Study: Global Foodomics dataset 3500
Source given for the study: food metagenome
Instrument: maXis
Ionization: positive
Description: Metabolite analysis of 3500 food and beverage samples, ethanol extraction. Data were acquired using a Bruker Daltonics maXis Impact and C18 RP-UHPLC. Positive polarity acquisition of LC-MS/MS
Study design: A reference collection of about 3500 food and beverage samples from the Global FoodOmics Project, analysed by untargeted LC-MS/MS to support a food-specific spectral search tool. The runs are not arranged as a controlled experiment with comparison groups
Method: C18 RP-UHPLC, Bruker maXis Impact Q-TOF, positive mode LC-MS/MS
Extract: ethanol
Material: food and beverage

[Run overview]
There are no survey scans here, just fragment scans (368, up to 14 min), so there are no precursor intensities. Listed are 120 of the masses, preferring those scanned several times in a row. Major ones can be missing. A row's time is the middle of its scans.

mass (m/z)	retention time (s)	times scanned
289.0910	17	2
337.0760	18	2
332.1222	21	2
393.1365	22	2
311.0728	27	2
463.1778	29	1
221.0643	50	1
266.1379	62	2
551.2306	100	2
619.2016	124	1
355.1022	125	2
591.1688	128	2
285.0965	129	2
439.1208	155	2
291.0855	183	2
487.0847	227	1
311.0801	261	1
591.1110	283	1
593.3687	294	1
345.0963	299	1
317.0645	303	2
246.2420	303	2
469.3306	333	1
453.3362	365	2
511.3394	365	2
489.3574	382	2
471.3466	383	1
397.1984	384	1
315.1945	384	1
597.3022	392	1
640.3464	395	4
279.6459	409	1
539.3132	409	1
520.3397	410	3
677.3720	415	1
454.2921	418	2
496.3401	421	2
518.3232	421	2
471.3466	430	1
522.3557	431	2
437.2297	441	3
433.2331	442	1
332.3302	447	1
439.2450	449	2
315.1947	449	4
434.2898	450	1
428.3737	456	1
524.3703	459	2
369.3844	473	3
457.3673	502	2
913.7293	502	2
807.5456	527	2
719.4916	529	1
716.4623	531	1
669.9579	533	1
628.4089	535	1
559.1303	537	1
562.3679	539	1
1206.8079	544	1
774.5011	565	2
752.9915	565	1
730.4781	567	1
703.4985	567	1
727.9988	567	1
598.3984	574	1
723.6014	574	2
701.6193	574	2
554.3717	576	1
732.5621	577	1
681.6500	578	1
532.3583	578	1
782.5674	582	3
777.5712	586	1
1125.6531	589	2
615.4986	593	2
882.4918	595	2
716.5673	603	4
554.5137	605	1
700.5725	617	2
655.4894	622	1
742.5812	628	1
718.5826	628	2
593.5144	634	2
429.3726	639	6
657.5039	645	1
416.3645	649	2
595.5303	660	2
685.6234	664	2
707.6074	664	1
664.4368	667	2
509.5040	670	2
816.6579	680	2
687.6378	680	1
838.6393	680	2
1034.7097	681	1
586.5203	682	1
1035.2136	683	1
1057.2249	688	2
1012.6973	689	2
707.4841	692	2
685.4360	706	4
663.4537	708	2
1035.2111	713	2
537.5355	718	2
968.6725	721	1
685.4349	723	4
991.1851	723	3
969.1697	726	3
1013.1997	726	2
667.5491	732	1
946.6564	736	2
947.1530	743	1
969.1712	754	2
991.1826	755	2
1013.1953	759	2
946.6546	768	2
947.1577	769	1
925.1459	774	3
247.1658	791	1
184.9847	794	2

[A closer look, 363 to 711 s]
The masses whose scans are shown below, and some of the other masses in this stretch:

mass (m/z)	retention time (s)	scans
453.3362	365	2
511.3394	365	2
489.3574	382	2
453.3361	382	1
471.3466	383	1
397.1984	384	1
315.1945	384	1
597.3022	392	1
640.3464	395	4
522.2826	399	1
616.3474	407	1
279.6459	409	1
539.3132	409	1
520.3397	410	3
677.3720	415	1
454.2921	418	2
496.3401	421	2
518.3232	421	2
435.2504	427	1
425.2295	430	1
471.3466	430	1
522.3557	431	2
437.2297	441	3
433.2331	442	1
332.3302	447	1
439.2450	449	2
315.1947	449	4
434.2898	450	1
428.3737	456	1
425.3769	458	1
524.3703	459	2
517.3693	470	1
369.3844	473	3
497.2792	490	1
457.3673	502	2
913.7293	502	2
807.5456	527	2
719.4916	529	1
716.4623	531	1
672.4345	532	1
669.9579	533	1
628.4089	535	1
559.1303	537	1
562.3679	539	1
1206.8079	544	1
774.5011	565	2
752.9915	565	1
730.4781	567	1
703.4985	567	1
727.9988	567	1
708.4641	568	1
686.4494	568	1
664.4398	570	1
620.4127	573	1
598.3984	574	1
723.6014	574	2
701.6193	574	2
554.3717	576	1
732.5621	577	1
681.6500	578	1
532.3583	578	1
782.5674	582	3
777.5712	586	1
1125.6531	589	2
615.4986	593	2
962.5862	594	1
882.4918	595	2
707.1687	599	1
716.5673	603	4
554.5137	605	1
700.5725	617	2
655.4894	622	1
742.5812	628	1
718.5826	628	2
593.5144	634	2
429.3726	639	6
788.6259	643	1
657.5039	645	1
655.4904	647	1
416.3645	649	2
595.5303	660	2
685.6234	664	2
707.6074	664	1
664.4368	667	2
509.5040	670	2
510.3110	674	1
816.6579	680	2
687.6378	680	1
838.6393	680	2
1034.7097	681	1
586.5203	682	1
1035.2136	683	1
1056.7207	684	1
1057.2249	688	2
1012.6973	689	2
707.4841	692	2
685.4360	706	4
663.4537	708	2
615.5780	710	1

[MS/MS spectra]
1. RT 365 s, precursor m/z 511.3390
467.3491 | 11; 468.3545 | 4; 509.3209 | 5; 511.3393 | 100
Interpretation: [M+Na]+ of C30H48O5; a weak lead is Asiatic Acid, CC1CCC2(C(=O)O)CCC3(C)C(=CCC4C5(C)CC(O)C(O)C(C)(CO)C5CCC43C)C2C1C or something close to it.
Assigned peaks:
- 467.3491 = C29H48NaO3+ loss of CO2
- 511.3393 = C30H48NaO5+ precursor
Ranked candidates for C30H48O5 [M+Na]+:
- Asiatic Acid, CC1CCC2(C(=O)O)CCC3(C)C(=CCC4C5(C)CC(O)C(O)C(C)(CO)C5CCC43C)C2C1C 47%
- bayogenin, CC1(C)CCC2(C(=O)O)CCC3(C)C(=CCC4C5(C)CC(O)C(O)C(C)(CO)C5CCC43C)C2C1 19%
- euscaphic acid, CC1CCC2(C(=O)O)CCC3(C)C(=CCC4C5(C)CC(O)C(O)C(C)(C)C5CCC43C)C2C1(C)O 14%
- arjunic acid, CC1(C)CCC2(C(=O)O)CCC3(C)C(=CCC4C5(C)CC(O)C(O)C(C)(C)C5CCC43C)C2C1O 4%
- Uncargenin C, CC1(C)CCC2(C(=O)O)CCC3(C)C(=CCC4C5(C)CCC(O)C(C)(CO)C5C(O)CC43C)C2C1 3%
- none of these 13%

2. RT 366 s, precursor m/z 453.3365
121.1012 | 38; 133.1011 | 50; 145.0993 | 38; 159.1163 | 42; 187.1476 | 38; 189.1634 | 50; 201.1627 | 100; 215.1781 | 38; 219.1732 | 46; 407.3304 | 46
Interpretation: The ion is C30H45O3+.
Assigned peaks:
- 121.1012 = C9H13+
- 133.1011 = C10H13+
- 159.1163 = C12H15+
- 187.1476 = C14H19+
- 189.1634 = C14H21+
- 201.1627 = C15H21+
- 215.1781 = C16H23+
- 219.1732 = C15H23O+
- 407.3304 = C29H43O+ loss of CH2O2

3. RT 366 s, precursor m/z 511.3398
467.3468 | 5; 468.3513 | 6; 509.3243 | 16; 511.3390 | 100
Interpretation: The ion is C30H48NaO5+. This scan alone may not settle the call.

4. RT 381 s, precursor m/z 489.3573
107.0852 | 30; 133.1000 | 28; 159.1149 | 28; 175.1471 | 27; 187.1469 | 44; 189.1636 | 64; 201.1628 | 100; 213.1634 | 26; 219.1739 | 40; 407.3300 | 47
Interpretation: Likely euscaphic acid, CC1CCC2(C(=O)O)CCC3(C)C(=CCC4C5(C)CC(O)C(O)C(C)(C)C5CCC43C)C2C1(C)O or a close isomer (C30H48O5, [M+H]+). Likely class: Prenol lipids.
Assigned peaks:
- 107.0852 = C8H11+
- 133.1000 = C10H13+
- 159.1149 = C12H15+
- 175.1471 = C13H19+
- 187.1469 = C14H19+
- 189.1636 = C14H21+
- 201.1628 = C15H21+
- 213.1634 = C16H21+
- 219.1739 = C15H23O+
- 407.3300 = C29H43O+
Ranked candidates for C30H48O5 [M+H]+:
- euscaphic acid, CC1CCC2(C(=O)O)CCC3(C)C(=CCC4C5(C)CC(O)C(O)C(C)(C)C5CCC43C)C2C1(C)O 41%
- arjunic acid, CC1(C)CCC2(C(=O)O)CCC3(C)C(=CCC4C5(C)CC(O)C(O)C(C)(C)C5CCC43C)C2C1O 7%
- CC(C(=O)O)C1(O)CCC2C3=CCC4C5(C)CC(O)C(O)C(C)(C)C5CCC4(C)C3(C)CCC21C 4%
- CC1(C)CCC2(C(=O)O)CCC3(C)C(=CCC4C5(C)CC(O)C(O)C(C)(C)C5CCC43C)C2(O)C1 4%
- none of these 44%

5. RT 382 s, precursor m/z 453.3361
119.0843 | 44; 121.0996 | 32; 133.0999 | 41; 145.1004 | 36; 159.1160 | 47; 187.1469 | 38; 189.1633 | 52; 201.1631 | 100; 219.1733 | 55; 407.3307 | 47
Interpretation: Comes out with scan 4, and together they fit one molecule, C30H48O5, as [M+H]+ there and [M+H-2H2O]+ here. So this ion is probably C30H45O3+.
Assigned peaks:
- 119.0843 = C9H11+
- 121.0996 = C9H13+
- 133.0999 = C10H13+
- 145.1004 = C11H13+
- 159.1160 = C12H15+
- 187.1469 = C14H19+
- 189.1633 = C14H21+
- 201.1631 = C15H21+
- 219.1733 = C15H23O+
- 407.3307 = C29H43O+ loss of CH2O2

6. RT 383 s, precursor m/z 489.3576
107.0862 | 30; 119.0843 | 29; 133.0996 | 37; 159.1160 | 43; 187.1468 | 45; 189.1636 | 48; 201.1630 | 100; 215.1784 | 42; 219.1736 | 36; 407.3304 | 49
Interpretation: Likely euscaphic acid, CC1CCC2(C(=O)O)CCC3(C)C(=CCC4C5(C)CC(O)C(O)C(C)(C)C5CCC43C)C2C1(C)O or a close isomer (C30H48O5, [M+H]+).
Assigned peaks:
- 107.0862 = C8H11+
- 119.0843 = C9H11+
- 133.0996 = C10H13+
- 159.1160 = C12H15+
- 187.1468 = C14H19+
- 189.1636 = C14H21+
- 201.1630 = C15H21+
- 215.1784 = C16H23+
- 219.1736 = C15H23O+
- 407.3304 = C29H43O+
Ranked candidates for C30H48O5 [M+H]+:
- euscaphic acid, CC1CCC2(C(=O)O)CCC3(C)C(=CCC4C5(C)CC(O)C(O)C(C)(C)C5CCC43C)C2C1(C)O 40%
- arjunic acid, CC1(C)CCC2(C(=O)O)CCC3(C)C(=CCC4C5(C)CC(O)C(O)C(C)(C)C5CCC43C)C2C1O 7%
- CC(C(=O)O)C1(O)CCC2C3=CCC4C5(C)CC(O)C(O)C(C)(C)C5CCC4(C)C3(C)CCC21C 4%
- CC1(C)CCC2(C(=O)O)CCC3(C)C(=CCC4C5(C)CC(O)C(O)C(C)(C)C5CCC43C)C2(O)C1 4%
- none of these 45%

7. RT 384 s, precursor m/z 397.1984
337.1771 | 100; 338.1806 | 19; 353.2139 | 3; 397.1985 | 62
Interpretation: Tentative composition C22H30NaO5+.
Assigned peaks:
- 337.1771 = C20H26NaO3+ loss of C2H4O2
- 397.1985 = C22H30NaO5+ precursor

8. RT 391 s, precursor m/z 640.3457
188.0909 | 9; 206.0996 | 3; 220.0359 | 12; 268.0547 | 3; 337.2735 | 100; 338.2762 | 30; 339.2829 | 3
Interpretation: The ion is C29H55NO12P+.
Assigned peaks:
- 188.0909 = C8H14NO4+
- 220.0359 = C7H11NO5P+
- 337.2735 = C21H37O3+

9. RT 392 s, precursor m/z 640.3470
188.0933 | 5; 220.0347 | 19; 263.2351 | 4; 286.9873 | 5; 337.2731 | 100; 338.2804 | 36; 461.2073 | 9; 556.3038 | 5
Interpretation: Likely formula C29H54NO12P ([M+H]+, ion C29H55NO12P+).
Assigned peaks:
- 220.0347 = C7H11NO5P+
- 263.2351 = C18H31O+
- 337.2731 = C21H37O3+
- 556.3038 = C28H47NO8P+
Ranked candidates for C29H54NO12P [M+H]+:
- CCCCCC=CCC=CCCCCCCCC(=O)OC(CO)COP(=O)(O)OCCNCC1(O)OCC(O)C(O)C1O 19%
- CCCCCC=CCC=CCCCCCCCC(=O)OCC(O)COP(=O)(O)OCCNCC1(O)OCC(O)C(O)C1O 18%
- none of these 63%

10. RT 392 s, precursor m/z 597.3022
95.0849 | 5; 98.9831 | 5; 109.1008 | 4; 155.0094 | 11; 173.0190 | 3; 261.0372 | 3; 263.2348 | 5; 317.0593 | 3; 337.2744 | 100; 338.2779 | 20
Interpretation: Tentatively the lipid LPI 18:2 (C27H49O12P, [M+H]+).
Assigned peaks:
- 95.0849 = C7H11+
- 98.9831 = H4O4P+
- 155.0094 = C3H8O5P+
- 263.2348 = C18H31O+
- 337.2744 = C21H37O3+

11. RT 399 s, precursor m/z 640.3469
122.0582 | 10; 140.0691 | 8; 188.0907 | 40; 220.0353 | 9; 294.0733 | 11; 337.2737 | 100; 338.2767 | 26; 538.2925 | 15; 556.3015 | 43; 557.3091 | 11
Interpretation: Likely formula C29H54NO12P ([M+H]+, ion C29H55NO12P+).
Assigned peaks:
- 140.0691 = C7H10NO2+
- 188.0907 = C8H14NO4+
- 220.0353 = C7H11NO5P+
- 337.2737 = C21H37O3+
- 556.3015 = C28H47NO8P+
Ranked candidates for C29H54NO12P [M+H]+:
- CCCCCC=CCC=CCCCCCCCC(=O)OCC(O)COP(=O)(O)OCCNCC1(O)OCC(O)C(O)C1O 44%
- CCCCCC=CCC=CCCCCCCCC(=O)OC(CO)COP(=O)(O)OCCNCC1(O)OCC(O)C(O)C1O 27%
- Hexosyl LPE 18:2, CCCCCC=CCC=CCCCCCCCC(=O)OC(CO)COP(=O)(O)OCCNC1OC(CO)C(O)C(O)C1O 6%
- none of these 23%

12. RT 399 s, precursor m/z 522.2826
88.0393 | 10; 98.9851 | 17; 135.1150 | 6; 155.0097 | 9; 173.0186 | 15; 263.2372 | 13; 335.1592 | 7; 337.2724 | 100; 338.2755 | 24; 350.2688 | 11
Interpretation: Probably LPS 18:2, C24H44NO9P, as [M+H]+.
Assigned peaks:
- 88.0393 = C3H6NO2+
- 155.0097 = C3H8O5P+
- 263.2372 = C18H31O+
- 335.1592 = C15H28O6P+
- 337.2724 = C21H37O3+
- 350.2688 = C21H36NO3+

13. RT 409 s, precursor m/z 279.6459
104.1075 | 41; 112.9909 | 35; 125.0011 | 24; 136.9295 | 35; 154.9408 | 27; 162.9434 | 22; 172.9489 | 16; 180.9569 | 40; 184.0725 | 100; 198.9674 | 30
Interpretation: Likely inorganic or metal-containing ion. This scan alone may not settle the call.

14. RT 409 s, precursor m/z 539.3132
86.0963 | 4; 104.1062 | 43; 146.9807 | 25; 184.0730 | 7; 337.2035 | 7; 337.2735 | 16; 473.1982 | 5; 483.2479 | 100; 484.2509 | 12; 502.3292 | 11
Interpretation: Tentative composition C27H49NaO7P+. Another ion of the same compound would help confirm this.
Assigned peaks:
- 146.9807 = C2H5NaO4P+
- 337.2735 = C21H37O3+
- 483.2479 = C23H41NaO7P+ loss of C4H8

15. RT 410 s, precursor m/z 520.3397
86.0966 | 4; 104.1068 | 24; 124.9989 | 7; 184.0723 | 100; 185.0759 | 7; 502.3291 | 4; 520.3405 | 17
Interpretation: LPC 18:2, C26H50NO7P, [M+H]+; lysophosphatidylcholine by its class-specific fragments.
Assigned peaks:
- 86.0966 = C5H12N+
- 104.1068 = C5H14NO+
- 124.9989 = C2H6O4P+
- 184.0723 = C5H15NO4P+
- 520.3405 = C26H51NO7P+ precursor

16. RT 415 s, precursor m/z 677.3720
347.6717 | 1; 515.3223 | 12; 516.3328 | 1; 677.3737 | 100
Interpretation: Tentative composition C31H58NaO14+.
Assigned peaks:
- 515.3223 = C27H47O9+
- 677.3737 = C31H58NaO14+ precursor

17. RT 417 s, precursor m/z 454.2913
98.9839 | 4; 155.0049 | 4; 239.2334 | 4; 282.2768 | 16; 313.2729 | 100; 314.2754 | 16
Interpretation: [M+H]+ of LPE 16:0, C21H44NO7P (rule-based lipid annotation).
Assigned peaks:
- 282.2768 = C18H36NO+
- 313.2729 = C19H37O3+

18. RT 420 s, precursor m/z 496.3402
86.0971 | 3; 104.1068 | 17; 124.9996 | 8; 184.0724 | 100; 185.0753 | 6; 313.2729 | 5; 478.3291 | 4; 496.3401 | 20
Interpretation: lysophosphatidylcholine; LPC 16:0; C24H50NO7P; [M+H]+.
Assigned peaks:
- 104.1068 = C5H14NO+
- 124.9996 = C2H6O4P+
- 184.0724 = C5H15NO4P+
- 313.2729 = C19H37O3+
- 496.3401 = C24H51NO7P+ precursor

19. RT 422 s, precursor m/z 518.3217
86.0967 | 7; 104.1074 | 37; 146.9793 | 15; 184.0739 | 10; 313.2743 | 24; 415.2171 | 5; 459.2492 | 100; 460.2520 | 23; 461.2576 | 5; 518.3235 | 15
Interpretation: Elutes with scan 18, and the two masses fit one molecule, C24H50NO7P, as [M+H]+ there and [M+Na]+ here. Level 3: C24H50NO7P | [M+Na]+ | LPC 16:0 or isomer.
Assigned peaks:
- 86.0967 = C5H12N+
- 104.1074 = C5H14NO+
- 459.2492 = C21H41NaO7P+ loss of C3H9N
- 518.3235 = C24H50NNaO7P+ precursor

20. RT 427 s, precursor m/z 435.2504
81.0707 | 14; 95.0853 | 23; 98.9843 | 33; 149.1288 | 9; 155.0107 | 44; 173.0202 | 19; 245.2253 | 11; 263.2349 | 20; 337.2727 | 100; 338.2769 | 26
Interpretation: Tentatively the lipid LPA 18:2 (C21H39O7P, [M+H]+).
Assigned peaks:
- 81.0707 = C6H9+
- 95.0853 = C7H11+
- 98.9843 = H4O4P+
- 155.0107 = C3H8O5P+
- 173.0202 = C3H10O6P+
- 245.2253 = C18H29+
- 263.2349 = C18H31O+
- 337.2727 = C21H37O3+ loss of H3PO4

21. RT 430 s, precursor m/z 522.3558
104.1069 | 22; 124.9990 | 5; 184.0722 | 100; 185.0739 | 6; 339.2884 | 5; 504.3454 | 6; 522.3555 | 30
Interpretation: Lipid: LPC 18:1 (C26H52NO7P, [M+H]+).
Assigned peaks:
- 104.1069 = C5H14NO+
- 124.9990 = C2H6O4P+
- 184.0722 = C5H15NO4P+
- 339.2884 = C21H39O3+
- 504.3454 = C26H51NO6P+ loss of H2O
- 522.3555 = C26H53NO7P+ precursor

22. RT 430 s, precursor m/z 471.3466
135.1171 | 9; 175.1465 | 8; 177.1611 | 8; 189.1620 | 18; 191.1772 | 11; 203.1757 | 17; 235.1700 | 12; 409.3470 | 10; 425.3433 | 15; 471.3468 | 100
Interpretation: Likely formula C30H46O4 ([M+H]+, ion C30H47O4+). Likely class: Prenol lipids.
Assigned peaks:
- 135.1171 = C10H15+
- 175.1465 = C13H19+
- 189.1620 = C14H21+
- 191.1772 = C14H23+
- 235.1700 = C15H23O2+
- 409.3470 = C29H45O+ loss of CH2O3
- 471.3468 = C30H47O4+ precursor
Ranked candidates for C30H46O4 [M+H]+:
- enoxolone, CC1(C(=O)O)CCC2(C)CCC3(C)C(=CC(=O)C4C5(C)CCC(O)C(C)(C)C5CCC43C)C2C1 48%
- Lup-20(29)-en-28-oic acid, 2,3-dihydroxy-, C=C(C)C1CCC2(C(=O)O)CCC3(C)C(=CCC4C5(C)CC(O)C(O)C(C)(C)C5CCC43C)C12 8%
- Obtusilin, CC1CCC2(C(=O)O)CCC3(C)C(=CC(=O)C4C5(C)CCC(O)C(C)(C)C5CCC43C)C2C1C 7%
- CC1(C)CCC2(C(=O)O)CCC3(C)C(=C2C1)CC(=O)C1C2(C)CCC(O)C(C)(C)C2CCC13C (in silico) 4%
- none of these 33%

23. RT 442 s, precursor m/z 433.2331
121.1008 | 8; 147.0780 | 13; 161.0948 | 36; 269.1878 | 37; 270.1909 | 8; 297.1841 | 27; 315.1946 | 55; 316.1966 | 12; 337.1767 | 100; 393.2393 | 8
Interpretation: Probably LPA 16:0, C19H39O7P, as [M+Na]+. This scan alone may not settle the call.
Assigned peaks:
- 121.1008 = C9H13+
- 161.0948 = C11H13O+
- 337.1767 = C15H30O6P+ loss of C4H9NaO
- 393.2393 = C19H38O6P+ loss of HNaO

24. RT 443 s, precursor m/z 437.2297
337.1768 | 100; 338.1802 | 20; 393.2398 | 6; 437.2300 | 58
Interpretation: Tentative composition C25H34NaO5+.
Assigned peaks:
- 393.2398 = C24H34NaO3+ loss of CO2
- 437.2300 = C25H34NaO5+ precursor

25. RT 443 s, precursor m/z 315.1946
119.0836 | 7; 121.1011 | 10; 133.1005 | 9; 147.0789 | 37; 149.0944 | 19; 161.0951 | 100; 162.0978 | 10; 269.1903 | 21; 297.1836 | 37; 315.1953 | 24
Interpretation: The ion is C20H27O3+.
Assigned peaks:
- 121.1011 = C9H13+
- 133.1005 = C10H13+
- 147.0789 = C10H11O+
- 149.0944 = C10H13O+
- 161.0951 = C11H13O+
- 269.1903 = C19H25O+ loss of CH2O2
- 297.1836 = C20H25O2+ loss of H2O
- 315.1953 = C20H27O3+ precursor

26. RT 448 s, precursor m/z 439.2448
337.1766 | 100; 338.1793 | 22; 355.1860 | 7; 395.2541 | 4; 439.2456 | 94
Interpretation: Likely formula C25H36O5 ([M+Na]+, ion C25H36NaO5+).
Assigned peaks:
- 355.1860 = C20H28NaO4+ loss of C5H8O
- 439.2456 = C25H36NaO5+ precursor

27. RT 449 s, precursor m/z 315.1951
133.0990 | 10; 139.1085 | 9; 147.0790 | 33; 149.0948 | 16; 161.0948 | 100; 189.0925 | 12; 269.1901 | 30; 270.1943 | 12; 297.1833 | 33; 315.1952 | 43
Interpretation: The ion is C20H27O3+.
Assigned peaks:
- 147.0790 = C10H11O+
- 149.0948 = C10H13O+
- 161.0948 = C11H13O+
- 269.1901 = C19H25O+ loss of CH2O2
- 297.1833 = C20H25O2+ loss of H2O
- 315.1952 = C20H27O3+ precursor

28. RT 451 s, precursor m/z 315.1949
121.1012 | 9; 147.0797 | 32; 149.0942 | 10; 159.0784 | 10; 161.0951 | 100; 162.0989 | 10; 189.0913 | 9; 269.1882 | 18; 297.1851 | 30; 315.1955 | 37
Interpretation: The ion is C20H27O3+.
Assigned peaks:
- 121.1012 = C9H13+
- 147.0797 = C10H11O+
- 161.0951 = C11H13O+
- 189.0913 = C12H13O2+
- 269.1882 = C19H25O+ loss of CH2O2
- 297.1851 = C20H25O2+ loss of H2O
- 315.1955 = C20H27O3+ precursor

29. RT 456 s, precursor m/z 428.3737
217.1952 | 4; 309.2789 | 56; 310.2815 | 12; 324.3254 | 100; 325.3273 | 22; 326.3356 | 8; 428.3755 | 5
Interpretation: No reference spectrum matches. Formula candidates: C25H50NO4+, score 0.68. Assuming C25H50NO4+: assigned ions: 324.3254 C21H42NO+, 309.2789 C20H37O2+.

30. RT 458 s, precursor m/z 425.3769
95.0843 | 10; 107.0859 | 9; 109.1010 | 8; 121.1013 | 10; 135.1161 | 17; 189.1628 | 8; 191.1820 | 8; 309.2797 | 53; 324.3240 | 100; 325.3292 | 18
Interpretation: The ion is C30H49O+. Some main peaks are unassigned, so the spectrum may be mixed.

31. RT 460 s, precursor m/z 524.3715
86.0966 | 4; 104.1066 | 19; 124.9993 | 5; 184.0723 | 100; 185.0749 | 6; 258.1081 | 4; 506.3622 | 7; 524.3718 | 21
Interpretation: Level 3: LPC 18:0 | C26H54NO7P | [M+H]+.
Assigned peaks:
- 104.1066 = C5H14NO+
- 124.9993 = C2H6O4P+
- 184.0723 = C5H15NO4P+
- 258.1081 = C8H21NO6P+
- 524.3718 = C26H55NO7P+ precursor

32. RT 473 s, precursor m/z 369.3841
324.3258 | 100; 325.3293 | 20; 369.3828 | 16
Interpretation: Likely Stearamidopropyl dimethylamine, CCCCCCCCCCCCCCCCCC(=O)NCCCN(C)C or a close isomer (C23H48N2O, [M+H]+).
Assigned peaks:
- 324.3258 = C21H42NO+ loss of C2H7N
- 369.3828 = C23H49N2O+ precursor

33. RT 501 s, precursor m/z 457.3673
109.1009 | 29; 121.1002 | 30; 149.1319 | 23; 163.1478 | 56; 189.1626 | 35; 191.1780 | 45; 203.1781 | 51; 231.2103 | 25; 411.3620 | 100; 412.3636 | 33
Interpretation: Likely formula C30H48O3 ([M+H]+, ion C30H49O3+).
Assigned peaks:
- 109.1009 = C8H13+
- 121.1002 = C9H13+
- 149.1319 = C11H17+
- 163.1478 = C12H19+
- 189.1626 = C14H21+
- 191.1780 = C14H23+
- 203.1781 = C15H23+
- 231.2103 = C17H27+
- 411.3620 = C29H47O+ loss of CH2O2

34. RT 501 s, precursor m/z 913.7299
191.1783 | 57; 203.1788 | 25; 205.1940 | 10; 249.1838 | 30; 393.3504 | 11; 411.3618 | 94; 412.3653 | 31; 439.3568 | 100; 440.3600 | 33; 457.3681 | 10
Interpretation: Comes out with scan 33, and the two masses fit one molecule, C30H48O3, as [M+H]+ there and [2M+H]+ here. That would make the ion C60H97O6+.
Assigned peaks:
- 191.1783 = C14H23+
- 203.1788 = C15H23+
- 205.1940 = C15H25+
- 249.1838 = C16H25O2+
- 393.3504 = C29H45+
- 411.3618 = C29H47O+
- 439.3568 = C30H47O2+
- 457.3681 = C30H49O3+

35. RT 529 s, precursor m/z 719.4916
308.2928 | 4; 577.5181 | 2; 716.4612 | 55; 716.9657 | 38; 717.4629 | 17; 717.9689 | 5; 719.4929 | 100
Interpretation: Tentative composition C36H72NaO12+.

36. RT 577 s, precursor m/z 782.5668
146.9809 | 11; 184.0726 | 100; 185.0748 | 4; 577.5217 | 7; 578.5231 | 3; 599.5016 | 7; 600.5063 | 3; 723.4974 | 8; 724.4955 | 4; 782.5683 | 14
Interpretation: The ion is C42H82NNaO8P+.
Assigned peaks:
- 146.9809 = C2H5NaO4P+
- 782.5683 = C42H82NNaO8P+ precursor

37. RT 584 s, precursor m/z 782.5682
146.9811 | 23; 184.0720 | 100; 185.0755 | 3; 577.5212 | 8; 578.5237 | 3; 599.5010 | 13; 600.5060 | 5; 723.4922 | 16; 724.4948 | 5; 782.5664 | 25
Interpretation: The ion is C42H82NNaO8P+.
Assigned peaks:
- 146.9811 = C2H5NaO4P+
- 723.4922 = C39H73NaO8P+ loss of C3H9N
- 782.5664 = C42H82NNaO8P+ precursor

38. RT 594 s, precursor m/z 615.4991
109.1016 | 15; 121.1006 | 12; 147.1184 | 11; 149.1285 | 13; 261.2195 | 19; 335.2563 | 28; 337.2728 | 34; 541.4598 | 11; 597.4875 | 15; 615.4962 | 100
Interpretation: Tentative composition C39H67O5+.
Assigned peaks:
- 109.1016 = C8H13+
- 121.1006 = C9H13+
- 261.2195 = C18H29O+
- 335.2563 = C21H35O3+
- 337.2728 = C21H37O3+
- 541.4598 = C36H61O3+ loss of C3H6O2
- 597.4875 = C39H65O4+ loss of H2O
- 615.4962 = C39H67O5+ precursor

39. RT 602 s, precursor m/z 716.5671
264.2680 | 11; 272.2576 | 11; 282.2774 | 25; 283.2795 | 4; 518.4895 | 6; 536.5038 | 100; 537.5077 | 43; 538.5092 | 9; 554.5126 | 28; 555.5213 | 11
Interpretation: Likely formula C40H77NO9 ([M+H]+, ion C40H78NO9+).
Assigned peaks:
- 264.2680 = C18H34N+
- 272.2576 = C16H34NO2+
- 282.2774 = C18H36NO+
- 518.4895 = C34H64NO2+
- 536.5038 = C34H66NO3+
- 554.5126 = C34H68NO4+

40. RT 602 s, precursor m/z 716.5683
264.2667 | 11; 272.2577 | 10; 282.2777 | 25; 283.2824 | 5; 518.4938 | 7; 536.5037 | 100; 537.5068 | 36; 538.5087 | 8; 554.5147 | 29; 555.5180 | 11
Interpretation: Likely formula C40H77NO9 ([M+H]+, ion C40H78NO9+).
Assigned peaks:
- 264.2667 = C18H34N+
- 272.2577 = C16H34NO2+
- 282.2777 = C18H36NO+
- 518.4938 = C34H64NO2+
- 536.5037 = C34H66NO3+
- 554.5147 = C34H68NO4+

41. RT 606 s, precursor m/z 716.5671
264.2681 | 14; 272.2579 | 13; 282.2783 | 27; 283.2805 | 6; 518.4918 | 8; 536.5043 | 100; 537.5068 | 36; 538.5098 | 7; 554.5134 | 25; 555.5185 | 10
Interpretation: Likely formula C40H77NO9 ([M+H]+, ion C40H78NO9+). Likely class: Sphingolipids.
Assigned peaks:
- 264.2681 = C18H34N+
- 272.2579 = C16H34NO2+
- 282.2783 = C18H36NO+
- 518.4918 = C34H64NO2+
- 536.5043 = C34H66NO3+
- 554.5134 = C34H68NO4+

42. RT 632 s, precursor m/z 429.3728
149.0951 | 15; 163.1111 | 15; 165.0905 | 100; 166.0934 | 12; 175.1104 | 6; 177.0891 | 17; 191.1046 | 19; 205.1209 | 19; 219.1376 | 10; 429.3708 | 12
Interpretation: The ion is C29H49O2+. Likely class: Prenol lipids.
Assigned peaks:
- 149.0951 = C10H13O+
- 163.1111 = C11H15O+
- 165.0905 = C10H13O2+
- 175.1104 = C12H15O+
- 177.0891 = C11H13O2+
- 191.1046 = C12H15O2+
- 205.1209 = C13H17O2+
- 219.1376 = C14H19O2+
- 429.3708 = C29H49O2+ precursor
Ranked candidates for C29H48O2 [M+H]+:
- Cc1c(C)c2c(c(C)c1O)CCC(C)(C=CCC(C)CCCC(C)CCCC(C)C)O2 26%
- none of these 74%

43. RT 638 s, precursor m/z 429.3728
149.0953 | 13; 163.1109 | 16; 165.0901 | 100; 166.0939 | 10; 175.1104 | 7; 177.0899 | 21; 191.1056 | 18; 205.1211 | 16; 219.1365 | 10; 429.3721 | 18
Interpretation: The ion is C29H49O2+. Likely class: Prenol lipids.
Assigned peaks:
- 149.0953 = C10H13O+
- 163.1109 = C11H15O+
- 165.0901 = C10H13O2+
- 175.1104 = C12H15O+
- 177.0899 = C11H13O2+
- 191.1056 = C12H15O2+
- 205.1211 = C13H17O2+
- 219.1365 = C14H19O2+
- 429.3721 = C29H49O2+ precursor

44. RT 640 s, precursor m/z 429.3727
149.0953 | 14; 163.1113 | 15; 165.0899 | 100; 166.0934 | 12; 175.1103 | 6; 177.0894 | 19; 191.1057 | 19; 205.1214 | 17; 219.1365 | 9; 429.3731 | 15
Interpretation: The ion is C29H49O2+.
Assigned peaks:
- 149.0953 = C10H13O+
- 163.1113 = C11H15O+
- 165.0899 = C10H13O2+
- 175.1103 = C12H15O+
- 177.0894 = C11H13O2+
- 191.1057 = C12H15O2+
- 205.1214 = C13H17O2+
- 219.1365 = C14H19O2+
- 429.3731 = C29H49O2+ precursor
Ranked candidates:
- Cc1c(C)c2c(c(C)c1O)C=CC(C)(CCCC(C)CCCC(C)CCCC(C)C)O2 as [M+H]+ 12%
- Tocopherylquinone, CC1=C(C)C(=O)C(CCC(C)(O)CCCC(C)CCCC(C)CCCC(C)C)=C(C)C1=O as [M+H-H2O]+ 9%
- Cc1c(C)c2c(c(C)c1O)CCC(C)(CCCC(C)CCCC(C)CCCC(C)(C)O)O2 as [M+H-H2O]+ 4%
- 13-hydroxy-alpha-tocopherol, Cc1c(C)c2c(c(C)c1O)CCC(C)(CCCC(C)CCCC(C)CCCC(C)CO)O2 as [M+H-H2O]+ 3%
- none of these 72%

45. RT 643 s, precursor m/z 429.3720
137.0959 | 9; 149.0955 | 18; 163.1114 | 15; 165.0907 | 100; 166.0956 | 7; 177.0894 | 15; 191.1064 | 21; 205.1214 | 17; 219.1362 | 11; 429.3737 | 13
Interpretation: The ion is C29H49O2+.
Assigned peaks:
- 137.0959 = C9H13O+
- 149.0955 = C10H13O+
- 163.1114 = C11H15O+
- 165.0907 = C10H13O2+
- 177.0894 = C11H13O2+
- 191.1064 = C12H15O2+
- 205.1214 = C13H17O2+
- 219.1362 = C14H19O2+
- 429.3737 = C29H49O2+ precursor
Ranked candidates for C29H48O2 [M+H]+:
- Cc1c(C)c2c(c(C)c1O)CCC(C)(C=CCC(C)CCCC(C)CCCC(C)C)O2 26%
- none of these 74%

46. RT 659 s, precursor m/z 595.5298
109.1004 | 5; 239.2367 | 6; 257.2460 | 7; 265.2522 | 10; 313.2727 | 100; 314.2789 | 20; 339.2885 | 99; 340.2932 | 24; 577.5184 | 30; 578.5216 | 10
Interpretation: Tentative composition C37H71O5+.
Assigned peaks:
- 109.1004 = C8H13+
- 239.2367 = C16H31O+
- 257.2460 = C16H33O2+
- 265.2522 = C18H33O+
- 313.2727 = C19H37O3+
- 339.2885 = C21H39O3+
- 577.5184 = C37H69O4+ loss of H2O

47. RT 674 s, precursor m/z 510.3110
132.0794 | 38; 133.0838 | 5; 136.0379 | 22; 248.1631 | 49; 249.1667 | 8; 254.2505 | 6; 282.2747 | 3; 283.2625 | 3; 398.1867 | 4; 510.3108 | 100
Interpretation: [M+H]+ of C33H39N3O2, probably Cyasorb, CCCCCCCCOc1ccc(-c2nc(-c3ccc(C)cc3C)nc(-c3ccc(C)cc3C)n2)c(O)c1. Likely class: Phenol ethers.
Assigned peaks:
- 132.0794 = C9H10N+
- 136.0379 = C7H6NO2+
- 248.1631 = C15H22NO2+
- 398.1867 = C25H24N3O2+
- 510.3108 = C33H40N3O2+ precursor
Ranked candidates for C33H39N3O2 [M+H]+:
- Cyasorb, CCCCCCCCOc1ccc(-c2nc(-c3ccc(C)cc3C)nc(-c3ccc(C)cc3C)n2)c(O)c1 80%
- CCCCC(CC)COc1ccc(-c2nc(-c3ccc(C)cc3C)nc(-c3ccc(C)cc3C)n2)c(O)c1 3%
- none of these 17%

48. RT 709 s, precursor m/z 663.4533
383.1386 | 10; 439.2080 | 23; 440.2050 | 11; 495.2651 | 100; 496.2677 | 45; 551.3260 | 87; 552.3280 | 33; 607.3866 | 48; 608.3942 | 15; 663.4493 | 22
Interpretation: C42H63O4P, seen as [M+H]+. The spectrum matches Tris(2,4-di-tert-butylphenyl)phosphate, CC(C)(C)c1ccc(OP(=O)(Oc2ccc(C(C)(C)C)cc2C(C)(C)C)Oc2ccc(C(C)(C)C)cc2C(C)(C)C)c(C(C)(C)C)c1 (MSI level 2).
Assigned peaks:
- 383.1386 = C22H24O4P+
- 495.2651 = C30H40O4P+
- 551.3260 = C34H48O4P+
- 607.3866 = C38H56O4P+ loss of C4H8
- 608.3942 = C38H57O4P+•
- 663.4493 = C42H64O4P+ precursor

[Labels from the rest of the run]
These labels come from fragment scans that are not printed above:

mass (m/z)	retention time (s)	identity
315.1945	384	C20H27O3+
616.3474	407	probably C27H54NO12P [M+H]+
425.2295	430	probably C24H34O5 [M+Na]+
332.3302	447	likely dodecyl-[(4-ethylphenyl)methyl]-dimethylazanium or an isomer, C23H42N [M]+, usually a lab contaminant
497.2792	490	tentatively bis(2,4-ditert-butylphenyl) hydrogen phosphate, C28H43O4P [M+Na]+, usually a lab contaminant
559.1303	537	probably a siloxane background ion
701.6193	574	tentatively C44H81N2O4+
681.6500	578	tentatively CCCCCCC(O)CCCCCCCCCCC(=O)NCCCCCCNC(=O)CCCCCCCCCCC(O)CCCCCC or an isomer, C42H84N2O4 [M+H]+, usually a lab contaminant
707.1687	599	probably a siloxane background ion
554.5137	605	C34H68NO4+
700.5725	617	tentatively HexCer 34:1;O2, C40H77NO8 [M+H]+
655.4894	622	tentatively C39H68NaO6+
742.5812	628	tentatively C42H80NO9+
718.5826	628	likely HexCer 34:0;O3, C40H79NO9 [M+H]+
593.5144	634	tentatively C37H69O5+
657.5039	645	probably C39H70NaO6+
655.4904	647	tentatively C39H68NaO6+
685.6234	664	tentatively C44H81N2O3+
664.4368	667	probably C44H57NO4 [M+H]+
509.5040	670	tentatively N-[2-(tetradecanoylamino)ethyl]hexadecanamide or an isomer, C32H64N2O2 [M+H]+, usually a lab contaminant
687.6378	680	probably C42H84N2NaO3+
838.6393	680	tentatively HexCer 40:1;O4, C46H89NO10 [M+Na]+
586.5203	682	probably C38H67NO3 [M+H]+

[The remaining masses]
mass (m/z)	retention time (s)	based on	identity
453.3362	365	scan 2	C30H45O3+
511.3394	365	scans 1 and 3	tentatively Asiatic Acid or an isomer, C30H48O5 [M+Na]+
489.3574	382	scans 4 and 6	likely euscaphic acid or an isomer, C30H48O5 [M+H]+
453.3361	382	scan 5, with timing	probably [M+H-2H2O]+ of the molecule that gives 489.3574 (likely euscaphic acid or an isomer)
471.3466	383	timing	probably [M+H-H2O]+ of the molecule that gives 489.3574 (likely euscaphic acid or an isomer)
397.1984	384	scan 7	tentatively C22H30NaO5+
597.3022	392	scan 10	tentatively LPI 18:2, C27H49O12P [M+H]+
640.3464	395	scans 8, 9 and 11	probably C29H54NO12P [M+H]+
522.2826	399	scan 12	likely LPS 18:2, C24H44NO9P [M+H]+
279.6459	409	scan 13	probably an inorganic or metal-containing ion
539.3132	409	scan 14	tentatively C27H49NaO7P+
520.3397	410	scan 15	LPC 18:2, C26H50NO7P [M+H]+
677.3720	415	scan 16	tentatively C31H58NaO14+
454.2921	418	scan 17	LPE 16:0, C21H44NO7P [M+H]+
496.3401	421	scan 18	LPC 16:0, C24H50NO7P [M+H]+
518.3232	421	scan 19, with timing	probably [M+Na]+ of the molecule that gives 496.3401 (LPC 16:0)
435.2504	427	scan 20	tentatively LPA 18:2, C21H39O7P [M+H]+
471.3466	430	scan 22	probably C30H46O4 [M+H]+
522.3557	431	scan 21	LPC 18:1, C26H52NO7P [M+H]+
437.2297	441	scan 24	tentatively C25H34NaO5+
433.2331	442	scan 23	likely LPA 16:0, C19H39O7P [M+Na]+
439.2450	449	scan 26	probably C25H36O5 [M+Na]+
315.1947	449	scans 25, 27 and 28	C20H27O3+
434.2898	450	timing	probably [M+NH4]+ of the molecule that gives 439.2450 (C25H36O5)
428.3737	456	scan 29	not assigned
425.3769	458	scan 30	probably C30H49O+ (the spectrum may be mixed)
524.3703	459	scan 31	LPC 18:0, C26H54NO7P [M+H]+
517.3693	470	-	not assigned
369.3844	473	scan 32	likely Stearamidopropyl dimethylamine or an isomer, C23H48N2O [M+H]+, usually a lab contaminant
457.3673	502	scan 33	probably C30H48O3 [M+H]+
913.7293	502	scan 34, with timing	probably [2M+H]+ of the molecule that gives 457.3673 (C30H48O3)
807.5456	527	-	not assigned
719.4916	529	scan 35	tentatively C36H72NaO12+
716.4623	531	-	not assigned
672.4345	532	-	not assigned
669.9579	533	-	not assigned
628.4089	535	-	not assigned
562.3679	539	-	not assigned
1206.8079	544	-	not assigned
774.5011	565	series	likely a PEG-type polymer or detergent, one of a series with steps of C2H4O
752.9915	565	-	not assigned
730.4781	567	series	likely a PEG-type polymer or detergent, one of a series with steps of C2H4O
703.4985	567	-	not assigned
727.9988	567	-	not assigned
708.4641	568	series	likely a PEG-type polymer or detergent, one of a series with steps of C2H4O
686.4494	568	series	likely a PEG-type polymer or detergent, one of a series with steps of C2H4O
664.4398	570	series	likely a PEG-type polymer or detergent, one of a series with steps of C2H4O
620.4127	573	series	likely a PEG-type polymer or detergent, one of a series with steps of C2H4O
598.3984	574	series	likely a PEG-type polymer or detergent, one of a series with steps of C2H4O
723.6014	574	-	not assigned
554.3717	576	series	likely a PEG-type polymer or detergent, one of a series with steps of C2H4O
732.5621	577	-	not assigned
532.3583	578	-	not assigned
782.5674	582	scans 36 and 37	C42H82NNaO8P+
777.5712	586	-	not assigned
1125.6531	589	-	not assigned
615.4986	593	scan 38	tentatively C39H67O5+
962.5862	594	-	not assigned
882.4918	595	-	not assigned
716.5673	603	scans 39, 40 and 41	probably C40H77NO9 [M+H]+
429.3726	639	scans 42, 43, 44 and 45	C29H49O2+
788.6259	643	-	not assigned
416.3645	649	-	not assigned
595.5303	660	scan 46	tentatively C37H71O5+
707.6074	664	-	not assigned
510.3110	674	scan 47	likely Cyasorb, C33H39N3O2 [M+H]+, usually a lab contaminant
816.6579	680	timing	probably [M+H]+ of the molecule that gives 838.6393 (tentatively HexCer 40:1;O4)
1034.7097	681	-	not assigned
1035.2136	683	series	likely a PEG-type polymer or detergent, one of a series with steps of C2H4O
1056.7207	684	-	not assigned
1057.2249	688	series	likely a PEG-type polymer or detergent, one of a series with steps of C2H4O
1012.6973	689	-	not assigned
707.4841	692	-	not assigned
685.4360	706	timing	probably [M+Na]+ of the molecule that gives 663.4537 (putatively Tris(2,4-di-tert-butylphenyl)phosphate), usually a lab contaminant
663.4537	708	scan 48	putatively Tris(2,4-di-tert-butylphenyl)phosphate, C42H63O4P [M+H]+, usually a lab contaminant
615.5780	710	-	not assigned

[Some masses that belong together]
- At 382 s, 3 masses probably come from one molecule, likely euscaphic acid or an isomer (C30H48O5): 489.3574 [M+H]+, 471.3466 [M+H-H2O]+ and 453.3361 [M+H-2H2O]+.
- At 421 s, 2 masses probably come from one molecule, LPC 16:0 (C24H50NO7P): 496.3401 [M+H]+ and 518.3232 [M+Na]+.
- At 449 s, 2 masses probably come from one molecule, C25H36O5: 439.2450 [M+Na]+ and 434.2898 [M+NH4]+.
- At 502 s, 2 masses probably come from one molecule, C30H48O3: 457.3673 [M+H]+ and 913.7293 [2M+H]+.
- At 680 s, 2 masses probably come from one molecule, tentatively HexCer 40:1;O4 (C46H89NO10): 838.6393 [M+Na]+ and 816.6579 [M+H]+.
- At 708 s, 2 masses probably come from one molecule, putatively Tris(2,4-di-tert-butylphenyl)phosphate (C42H63O4P), usually a lab contaminant: 663.4537 [M+H]+ and 685.4360 [M+Na]+.